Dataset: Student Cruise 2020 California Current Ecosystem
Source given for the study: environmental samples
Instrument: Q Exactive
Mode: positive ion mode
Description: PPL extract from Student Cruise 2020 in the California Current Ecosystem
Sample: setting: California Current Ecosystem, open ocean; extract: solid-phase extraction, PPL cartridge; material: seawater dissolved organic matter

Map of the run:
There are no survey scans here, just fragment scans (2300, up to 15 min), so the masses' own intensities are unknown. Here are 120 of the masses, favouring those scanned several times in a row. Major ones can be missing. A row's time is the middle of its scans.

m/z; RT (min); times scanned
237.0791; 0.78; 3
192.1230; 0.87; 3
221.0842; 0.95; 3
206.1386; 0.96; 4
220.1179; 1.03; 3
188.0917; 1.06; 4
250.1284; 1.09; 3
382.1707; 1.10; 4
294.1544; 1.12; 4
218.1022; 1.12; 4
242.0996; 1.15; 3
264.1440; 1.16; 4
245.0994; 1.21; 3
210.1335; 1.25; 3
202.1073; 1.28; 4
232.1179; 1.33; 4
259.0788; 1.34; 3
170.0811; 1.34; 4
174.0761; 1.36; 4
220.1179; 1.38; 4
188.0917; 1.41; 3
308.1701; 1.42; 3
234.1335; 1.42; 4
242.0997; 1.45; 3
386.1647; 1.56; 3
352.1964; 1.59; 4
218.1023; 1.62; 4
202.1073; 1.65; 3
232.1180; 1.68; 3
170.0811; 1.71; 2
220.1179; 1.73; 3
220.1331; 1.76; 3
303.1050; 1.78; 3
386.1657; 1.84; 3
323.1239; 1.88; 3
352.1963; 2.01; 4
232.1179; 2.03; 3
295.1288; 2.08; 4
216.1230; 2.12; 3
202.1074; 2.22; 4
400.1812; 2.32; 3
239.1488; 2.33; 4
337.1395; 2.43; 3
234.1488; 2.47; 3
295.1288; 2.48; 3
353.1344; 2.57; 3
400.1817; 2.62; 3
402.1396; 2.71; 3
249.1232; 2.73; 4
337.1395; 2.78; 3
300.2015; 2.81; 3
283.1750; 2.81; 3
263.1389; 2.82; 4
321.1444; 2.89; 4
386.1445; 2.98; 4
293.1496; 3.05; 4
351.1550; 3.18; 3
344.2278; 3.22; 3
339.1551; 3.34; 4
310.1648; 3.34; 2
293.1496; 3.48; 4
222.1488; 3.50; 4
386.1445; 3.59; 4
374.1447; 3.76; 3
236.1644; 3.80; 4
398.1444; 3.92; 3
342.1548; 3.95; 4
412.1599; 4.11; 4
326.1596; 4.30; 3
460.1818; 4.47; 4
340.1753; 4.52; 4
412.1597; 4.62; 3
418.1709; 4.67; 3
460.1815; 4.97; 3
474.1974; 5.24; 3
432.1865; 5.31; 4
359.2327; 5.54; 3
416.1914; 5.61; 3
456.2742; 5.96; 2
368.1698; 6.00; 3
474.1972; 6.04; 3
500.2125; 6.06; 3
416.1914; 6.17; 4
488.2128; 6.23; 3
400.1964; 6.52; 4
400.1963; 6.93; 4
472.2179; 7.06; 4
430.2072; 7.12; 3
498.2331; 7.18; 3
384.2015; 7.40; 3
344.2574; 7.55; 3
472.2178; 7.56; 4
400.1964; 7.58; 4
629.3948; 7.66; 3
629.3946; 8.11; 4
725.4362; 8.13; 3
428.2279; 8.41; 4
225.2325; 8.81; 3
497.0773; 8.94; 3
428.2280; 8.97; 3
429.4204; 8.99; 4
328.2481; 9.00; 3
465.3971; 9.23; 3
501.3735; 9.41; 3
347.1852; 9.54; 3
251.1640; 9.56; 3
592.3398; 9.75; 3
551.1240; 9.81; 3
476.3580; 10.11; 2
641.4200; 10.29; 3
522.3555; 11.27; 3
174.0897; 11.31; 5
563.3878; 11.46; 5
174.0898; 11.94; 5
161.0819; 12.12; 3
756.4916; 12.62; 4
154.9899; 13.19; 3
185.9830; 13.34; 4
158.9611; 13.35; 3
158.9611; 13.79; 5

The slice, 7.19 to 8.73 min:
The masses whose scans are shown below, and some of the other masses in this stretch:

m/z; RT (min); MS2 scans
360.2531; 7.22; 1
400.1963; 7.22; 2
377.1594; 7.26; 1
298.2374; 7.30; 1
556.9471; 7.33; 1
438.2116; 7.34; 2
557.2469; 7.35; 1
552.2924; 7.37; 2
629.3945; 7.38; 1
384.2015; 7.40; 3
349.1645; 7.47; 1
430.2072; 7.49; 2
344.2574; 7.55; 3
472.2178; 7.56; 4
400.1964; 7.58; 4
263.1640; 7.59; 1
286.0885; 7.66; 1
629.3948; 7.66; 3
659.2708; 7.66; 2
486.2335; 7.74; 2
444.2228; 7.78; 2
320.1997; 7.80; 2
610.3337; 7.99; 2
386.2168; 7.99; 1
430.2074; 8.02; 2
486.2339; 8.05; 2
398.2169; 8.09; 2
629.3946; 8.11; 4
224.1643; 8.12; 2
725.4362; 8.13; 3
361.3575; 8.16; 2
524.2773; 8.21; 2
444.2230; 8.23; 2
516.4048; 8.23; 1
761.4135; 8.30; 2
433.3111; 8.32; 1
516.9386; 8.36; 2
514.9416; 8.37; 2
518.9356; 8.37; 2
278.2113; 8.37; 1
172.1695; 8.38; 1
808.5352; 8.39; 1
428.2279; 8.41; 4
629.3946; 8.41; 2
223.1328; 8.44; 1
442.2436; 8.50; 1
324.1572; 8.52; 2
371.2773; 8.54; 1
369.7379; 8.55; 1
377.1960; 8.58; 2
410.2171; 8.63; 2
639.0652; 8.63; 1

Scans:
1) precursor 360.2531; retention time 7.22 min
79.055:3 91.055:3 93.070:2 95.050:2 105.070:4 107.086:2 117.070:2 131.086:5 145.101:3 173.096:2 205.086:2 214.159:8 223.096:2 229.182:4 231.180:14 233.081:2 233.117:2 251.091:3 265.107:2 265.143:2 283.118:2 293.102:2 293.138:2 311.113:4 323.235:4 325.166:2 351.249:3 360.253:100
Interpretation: Fragment formulas: 214.159 C15H20N+, 131.086 C10H11+, 105.070 C8H9+, 91.055 C7H7+. C22H34NO3+; most likely C22H33NO3 as [M+H]+. No structure assigned. Estimated probability 0.85.

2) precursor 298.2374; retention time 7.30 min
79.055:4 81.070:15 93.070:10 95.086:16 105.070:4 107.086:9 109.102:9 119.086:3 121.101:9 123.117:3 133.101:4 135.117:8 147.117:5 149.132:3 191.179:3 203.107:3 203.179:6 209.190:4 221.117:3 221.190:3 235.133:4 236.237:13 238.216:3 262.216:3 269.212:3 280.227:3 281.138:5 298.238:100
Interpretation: Fragments: 236.237 C16H30N+, 95.086 C7H11+, 81.070 C6H9+. Ion formula C17H32NO3+; adduct and structure open. Estimated probability 1.00.

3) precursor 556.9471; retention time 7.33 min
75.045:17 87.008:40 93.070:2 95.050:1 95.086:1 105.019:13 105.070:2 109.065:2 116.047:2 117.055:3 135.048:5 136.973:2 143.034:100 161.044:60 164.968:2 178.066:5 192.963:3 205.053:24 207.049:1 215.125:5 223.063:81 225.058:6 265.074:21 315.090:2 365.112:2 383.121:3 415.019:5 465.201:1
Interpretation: Small ions: 105.019 C3H5O4+, 87.008 C3H3O3+, 75.045 C3H7O2+.

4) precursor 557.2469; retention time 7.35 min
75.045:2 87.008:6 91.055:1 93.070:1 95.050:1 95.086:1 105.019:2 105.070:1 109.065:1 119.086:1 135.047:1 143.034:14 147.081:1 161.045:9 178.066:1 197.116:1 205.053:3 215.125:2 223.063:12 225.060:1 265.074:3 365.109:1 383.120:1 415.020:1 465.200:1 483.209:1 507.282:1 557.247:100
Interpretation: C27H38N2NaO9+; most likely C27H38N2O9 as [M+Na]+. No structure assigned. Another ion of the same compound would help confirm this. Estimated probability 0.71.

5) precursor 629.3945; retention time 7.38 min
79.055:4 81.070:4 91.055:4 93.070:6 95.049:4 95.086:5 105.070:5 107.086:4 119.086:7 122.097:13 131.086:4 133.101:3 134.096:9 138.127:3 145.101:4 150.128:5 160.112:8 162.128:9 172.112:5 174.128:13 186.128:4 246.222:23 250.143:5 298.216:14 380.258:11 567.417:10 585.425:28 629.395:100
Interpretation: Small ions: 174.128 C12H16N+, 162.128 C11H16N+, 160.112 C11H14N+, 134.096 C9H12N+, 122.097 C8H12N+.

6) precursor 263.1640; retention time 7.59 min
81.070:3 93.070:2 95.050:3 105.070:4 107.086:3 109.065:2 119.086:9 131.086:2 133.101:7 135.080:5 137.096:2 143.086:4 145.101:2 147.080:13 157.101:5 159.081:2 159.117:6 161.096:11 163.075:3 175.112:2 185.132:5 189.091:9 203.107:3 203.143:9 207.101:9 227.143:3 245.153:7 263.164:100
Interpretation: Fragments: 207.101 C12H15O3+, 203.143 C14H19O+, 189.091 C12H13O2+, 161.096 C11H13O+, 147.080 C10H11O+, 119.086 C9H11+. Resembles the [M+H]+ spectrum of Terrecyclic Acid (C=C1C(=O)CC2C3CCC(C(=O)O)C12CC3(C)C, m/z 249.1485); the precursor differs by +CH2. That gives C16H22O3 ([M+H]+). Treat the relationship as a lead only.

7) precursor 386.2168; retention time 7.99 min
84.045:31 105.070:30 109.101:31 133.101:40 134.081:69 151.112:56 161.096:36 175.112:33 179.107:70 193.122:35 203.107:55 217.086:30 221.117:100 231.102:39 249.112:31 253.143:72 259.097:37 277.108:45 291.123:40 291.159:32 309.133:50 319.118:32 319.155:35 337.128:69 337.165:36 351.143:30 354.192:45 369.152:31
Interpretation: Peaks explained: 253.143 C14H21O4+, 221.117 C13H17O3+, 179.107 C11H15O2+, 134.081 C5H12NO3+. Best ion formula, uncertain: C19H32NO7+. Estimated probability 0.83.

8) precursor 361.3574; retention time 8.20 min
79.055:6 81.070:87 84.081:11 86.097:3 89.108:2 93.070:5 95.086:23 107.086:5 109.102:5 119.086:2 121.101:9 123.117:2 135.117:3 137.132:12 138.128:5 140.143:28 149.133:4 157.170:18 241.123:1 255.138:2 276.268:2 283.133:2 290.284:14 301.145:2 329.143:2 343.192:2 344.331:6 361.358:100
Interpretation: Assigned product ions: 290.284 C20H36N+, 157.170 C9H21N2+, 140.143 C9H18N+, 137.132 C10H17+, 95.086 C7H11+, 81.070 C6H9+. C24H45N2+; most likely C24H44N2 as [M+H]+. No structure assigned. Estimated probability 0.97.
Candidates for C24H44N2 [M+H]+, with the chance of each:
  CC(C)=CCCC(C)=CCCC(C)=CCN(CC=C(C)C)CCCCN (in silico) 21%
  other 79%

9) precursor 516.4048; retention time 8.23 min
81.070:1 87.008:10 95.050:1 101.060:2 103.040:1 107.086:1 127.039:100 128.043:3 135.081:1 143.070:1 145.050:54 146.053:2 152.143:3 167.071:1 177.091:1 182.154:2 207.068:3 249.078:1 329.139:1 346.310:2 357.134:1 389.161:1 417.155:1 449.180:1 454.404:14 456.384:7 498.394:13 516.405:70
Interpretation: Level 4: C32H54NO4+.

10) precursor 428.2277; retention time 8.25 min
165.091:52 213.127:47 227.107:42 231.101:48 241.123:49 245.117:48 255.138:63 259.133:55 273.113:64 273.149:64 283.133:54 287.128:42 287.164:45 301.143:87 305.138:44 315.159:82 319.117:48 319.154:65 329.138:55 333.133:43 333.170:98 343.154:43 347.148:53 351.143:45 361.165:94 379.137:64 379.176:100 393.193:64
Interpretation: Assigned product ions: 379.176 C20H27O7+, 361.165 C20H25O6+, 333.170 C19H25O5+, 301.143 C18H21O4+. C21H34NO8+; most likely C21H30O8 as [M+NH4]+. No structure assigned. Estimated probability 0.96.

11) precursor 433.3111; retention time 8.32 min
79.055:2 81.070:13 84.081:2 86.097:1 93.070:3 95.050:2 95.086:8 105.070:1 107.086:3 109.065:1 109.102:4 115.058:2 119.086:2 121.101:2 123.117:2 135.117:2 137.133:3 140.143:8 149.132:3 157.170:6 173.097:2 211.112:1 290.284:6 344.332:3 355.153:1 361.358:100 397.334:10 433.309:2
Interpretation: Small ions: 157.170 C9H21N2+, 140.143 C9H18N+, 95.086 C7H11+, 81.070 C6H9+.

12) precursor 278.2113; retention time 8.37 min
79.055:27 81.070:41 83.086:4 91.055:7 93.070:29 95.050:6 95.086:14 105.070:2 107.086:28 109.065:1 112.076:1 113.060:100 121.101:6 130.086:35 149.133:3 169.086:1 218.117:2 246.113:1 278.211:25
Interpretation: Assigned ions: 130.086 C6H12NO2+, 113.060 C6H9O2+, 93.070 C7H9+, 81.070 C6H9+. Ion formula C17H28NO2+; adduct and structure open. Estimated probability 0.99.

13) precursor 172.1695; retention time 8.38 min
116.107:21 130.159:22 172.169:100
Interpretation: Assigned product ions: 130.159 C8H20N+, 116.107 C6H14NO+. C10H22NO+; most likely C10H21NO as [M+H]+. No structure assigned. Estimated probability 0.99.
Candidates for C10H21NO [M+H]+, with the chance of each:
  N,N-Dibutylacetamide, CCCCN(CCCC)C(C)=O 39%
  other 61%

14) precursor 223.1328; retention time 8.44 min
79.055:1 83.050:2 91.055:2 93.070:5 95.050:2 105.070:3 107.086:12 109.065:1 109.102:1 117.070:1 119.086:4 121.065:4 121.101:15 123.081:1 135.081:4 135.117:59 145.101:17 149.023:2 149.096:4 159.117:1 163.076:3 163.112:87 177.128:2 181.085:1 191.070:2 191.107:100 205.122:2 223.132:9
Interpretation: Fragments: 191.107 C12H15O2+, 163.112 C11H15O+, 145.101 C11H13+, 135.117 C10H15+. Ion formula C13H19O3+; adduct and structure open. Estimated probability 1.00.

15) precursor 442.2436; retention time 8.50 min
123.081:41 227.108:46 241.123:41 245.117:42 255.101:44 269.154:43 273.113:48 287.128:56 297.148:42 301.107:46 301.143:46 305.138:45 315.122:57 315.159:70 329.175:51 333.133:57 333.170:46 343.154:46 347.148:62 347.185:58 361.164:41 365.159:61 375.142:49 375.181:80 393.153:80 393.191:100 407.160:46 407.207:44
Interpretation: Peaks explained: 393.191 C21H29O7+, 375.181 C21H27O6+, 315.159 C19H23O4+. C22H36NO8+; most likely C22H32O8 as [M+NH4]+. No structure assigned. Estimated probability 0.97.

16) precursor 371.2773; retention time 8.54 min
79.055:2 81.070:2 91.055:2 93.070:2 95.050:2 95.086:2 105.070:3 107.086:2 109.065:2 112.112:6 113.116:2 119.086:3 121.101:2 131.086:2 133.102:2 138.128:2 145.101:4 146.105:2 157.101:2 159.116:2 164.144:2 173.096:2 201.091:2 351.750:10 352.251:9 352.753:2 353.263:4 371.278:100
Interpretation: Small ions: 145.101 C11H13+, 131.086 C10H11+, 119.086 C9H11+, 112.112 C7H14N+, 105.070 C8H9+.

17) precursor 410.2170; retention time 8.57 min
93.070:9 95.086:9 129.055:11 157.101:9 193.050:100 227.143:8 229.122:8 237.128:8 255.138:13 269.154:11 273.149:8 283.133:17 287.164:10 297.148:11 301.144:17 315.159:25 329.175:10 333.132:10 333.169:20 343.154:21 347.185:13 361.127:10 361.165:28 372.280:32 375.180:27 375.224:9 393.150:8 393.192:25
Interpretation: Peaks explained: 393.192 C21H29O7+, 375.180 C21H27O6+, 361.165 C20H25O6+, 193.050 C10H9O4+. C21H32NO7+; most likely C21H28O7 as [M+NH4]+. No structure assigned. Estimated probability 0.97.

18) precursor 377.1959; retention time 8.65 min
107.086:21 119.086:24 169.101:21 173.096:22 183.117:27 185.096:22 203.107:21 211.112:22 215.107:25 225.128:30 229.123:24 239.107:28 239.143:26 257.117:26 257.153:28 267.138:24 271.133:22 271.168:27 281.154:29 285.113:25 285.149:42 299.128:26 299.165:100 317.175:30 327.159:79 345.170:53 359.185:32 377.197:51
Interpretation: Ion formula C21H29O6+; adduct and structure open. Possibly formed in the source. Estimated probability 1.00.

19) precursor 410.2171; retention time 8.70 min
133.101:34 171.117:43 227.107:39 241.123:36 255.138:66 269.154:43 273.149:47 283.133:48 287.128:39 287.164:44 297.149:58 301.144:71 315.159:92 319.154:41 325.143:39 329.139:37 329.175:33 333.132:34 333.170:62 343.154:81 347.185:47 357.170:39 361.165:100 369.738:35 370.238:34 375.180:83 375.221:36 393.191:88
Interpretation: Peaks explained: 393.191 C21H29O7+, 361.165 C20H25O6+, 315.159 C19H23O4+. C21H32NO7+; most likely C21H28O7 as [M+NH4]+. No structure assigned. Estimated probability 0.95.

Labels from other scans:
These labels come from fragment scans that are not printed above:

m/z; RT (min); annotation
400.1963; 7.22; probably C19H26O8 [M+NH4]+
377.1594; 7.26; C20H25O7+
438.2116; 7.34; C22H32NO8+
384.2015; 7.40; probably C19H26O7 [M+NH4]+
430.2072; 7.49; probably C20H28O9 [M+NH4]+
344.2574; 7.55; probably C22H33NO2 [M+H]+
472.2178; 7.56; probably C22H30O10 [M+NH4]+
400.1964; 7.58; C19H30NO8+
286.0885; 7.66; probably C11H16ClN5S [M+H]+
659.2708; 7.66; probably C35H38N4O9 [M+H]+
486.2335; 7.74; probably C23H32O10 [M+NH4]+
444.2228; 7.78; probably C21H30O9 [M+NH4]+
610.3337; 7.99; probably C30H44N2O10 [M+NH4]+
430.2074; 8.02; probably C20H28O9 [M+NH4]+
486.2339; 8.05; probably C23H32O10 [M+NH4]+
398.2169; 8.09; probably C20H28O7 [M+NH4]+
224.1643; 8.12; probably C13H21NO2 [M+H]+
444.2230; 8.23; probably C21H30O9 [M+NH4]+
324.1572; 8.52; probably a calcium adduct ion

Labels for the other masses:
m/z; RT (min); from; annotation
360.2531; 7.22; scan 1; probably C22H33NO3 [M+H]+
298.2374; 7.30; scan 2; C17H32NO3+
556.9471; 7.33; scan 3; not assigned
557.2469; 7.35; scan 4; probably C27H38N2O9 [M+Na]+
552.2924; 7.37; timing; probably [M+NH4]+ of the molecule that gives 557.2469 (C27H38N2O9)
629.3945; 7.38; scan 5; not assigned
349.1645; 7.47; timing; probably [M+H-H2O]+ of the molecule that gives 384.2015 (C19H26O7)
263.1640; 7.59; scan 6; probably C16H22O3 [M+H]+
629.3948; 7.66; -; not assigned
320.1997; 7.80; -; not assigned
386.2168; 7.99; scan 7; tentatively C19H32NO7+
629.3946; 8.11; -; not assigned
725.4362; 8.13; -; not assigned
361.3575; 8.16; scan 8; probably C24H44N2 [M+H]+
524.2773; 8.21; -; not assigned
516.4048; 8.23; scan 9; C32H54NO4+
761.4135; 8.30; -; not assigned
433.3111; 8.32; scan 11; not assigned
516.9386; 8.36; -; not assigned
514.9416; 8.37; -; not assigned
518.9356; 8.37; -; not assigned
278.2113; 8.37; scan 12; C17H28NO2+
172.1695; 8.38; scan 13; probably C10H21NO [M+H]+
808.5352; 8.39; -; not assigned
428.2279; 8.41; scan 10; probably C21H30O8 [M+NH4]+
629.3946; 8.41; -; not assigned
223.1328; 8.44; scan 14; C13H19O3+
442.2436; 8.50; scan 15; probably C22H32O8 [M+NH4]+
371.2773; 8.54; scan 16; not assigned
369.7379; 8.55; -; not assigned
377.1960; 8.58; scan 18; C21H29O6+
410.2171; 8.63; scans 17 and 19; probably C21H28O7 [M+NH4]+
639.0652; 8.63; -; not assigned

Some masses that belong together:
- At 7.35 min, 2 masses probably come from one molecule, C27H38N2O9: 557.2469 [M+Na]+ and 552.2924 [M+NH4]+.
- At 7.40 min, 2 masses probably come from one molecule, C19H26O7: 384.2015 [M+NH4]+ and 349.1645 [M+H-H2O]+.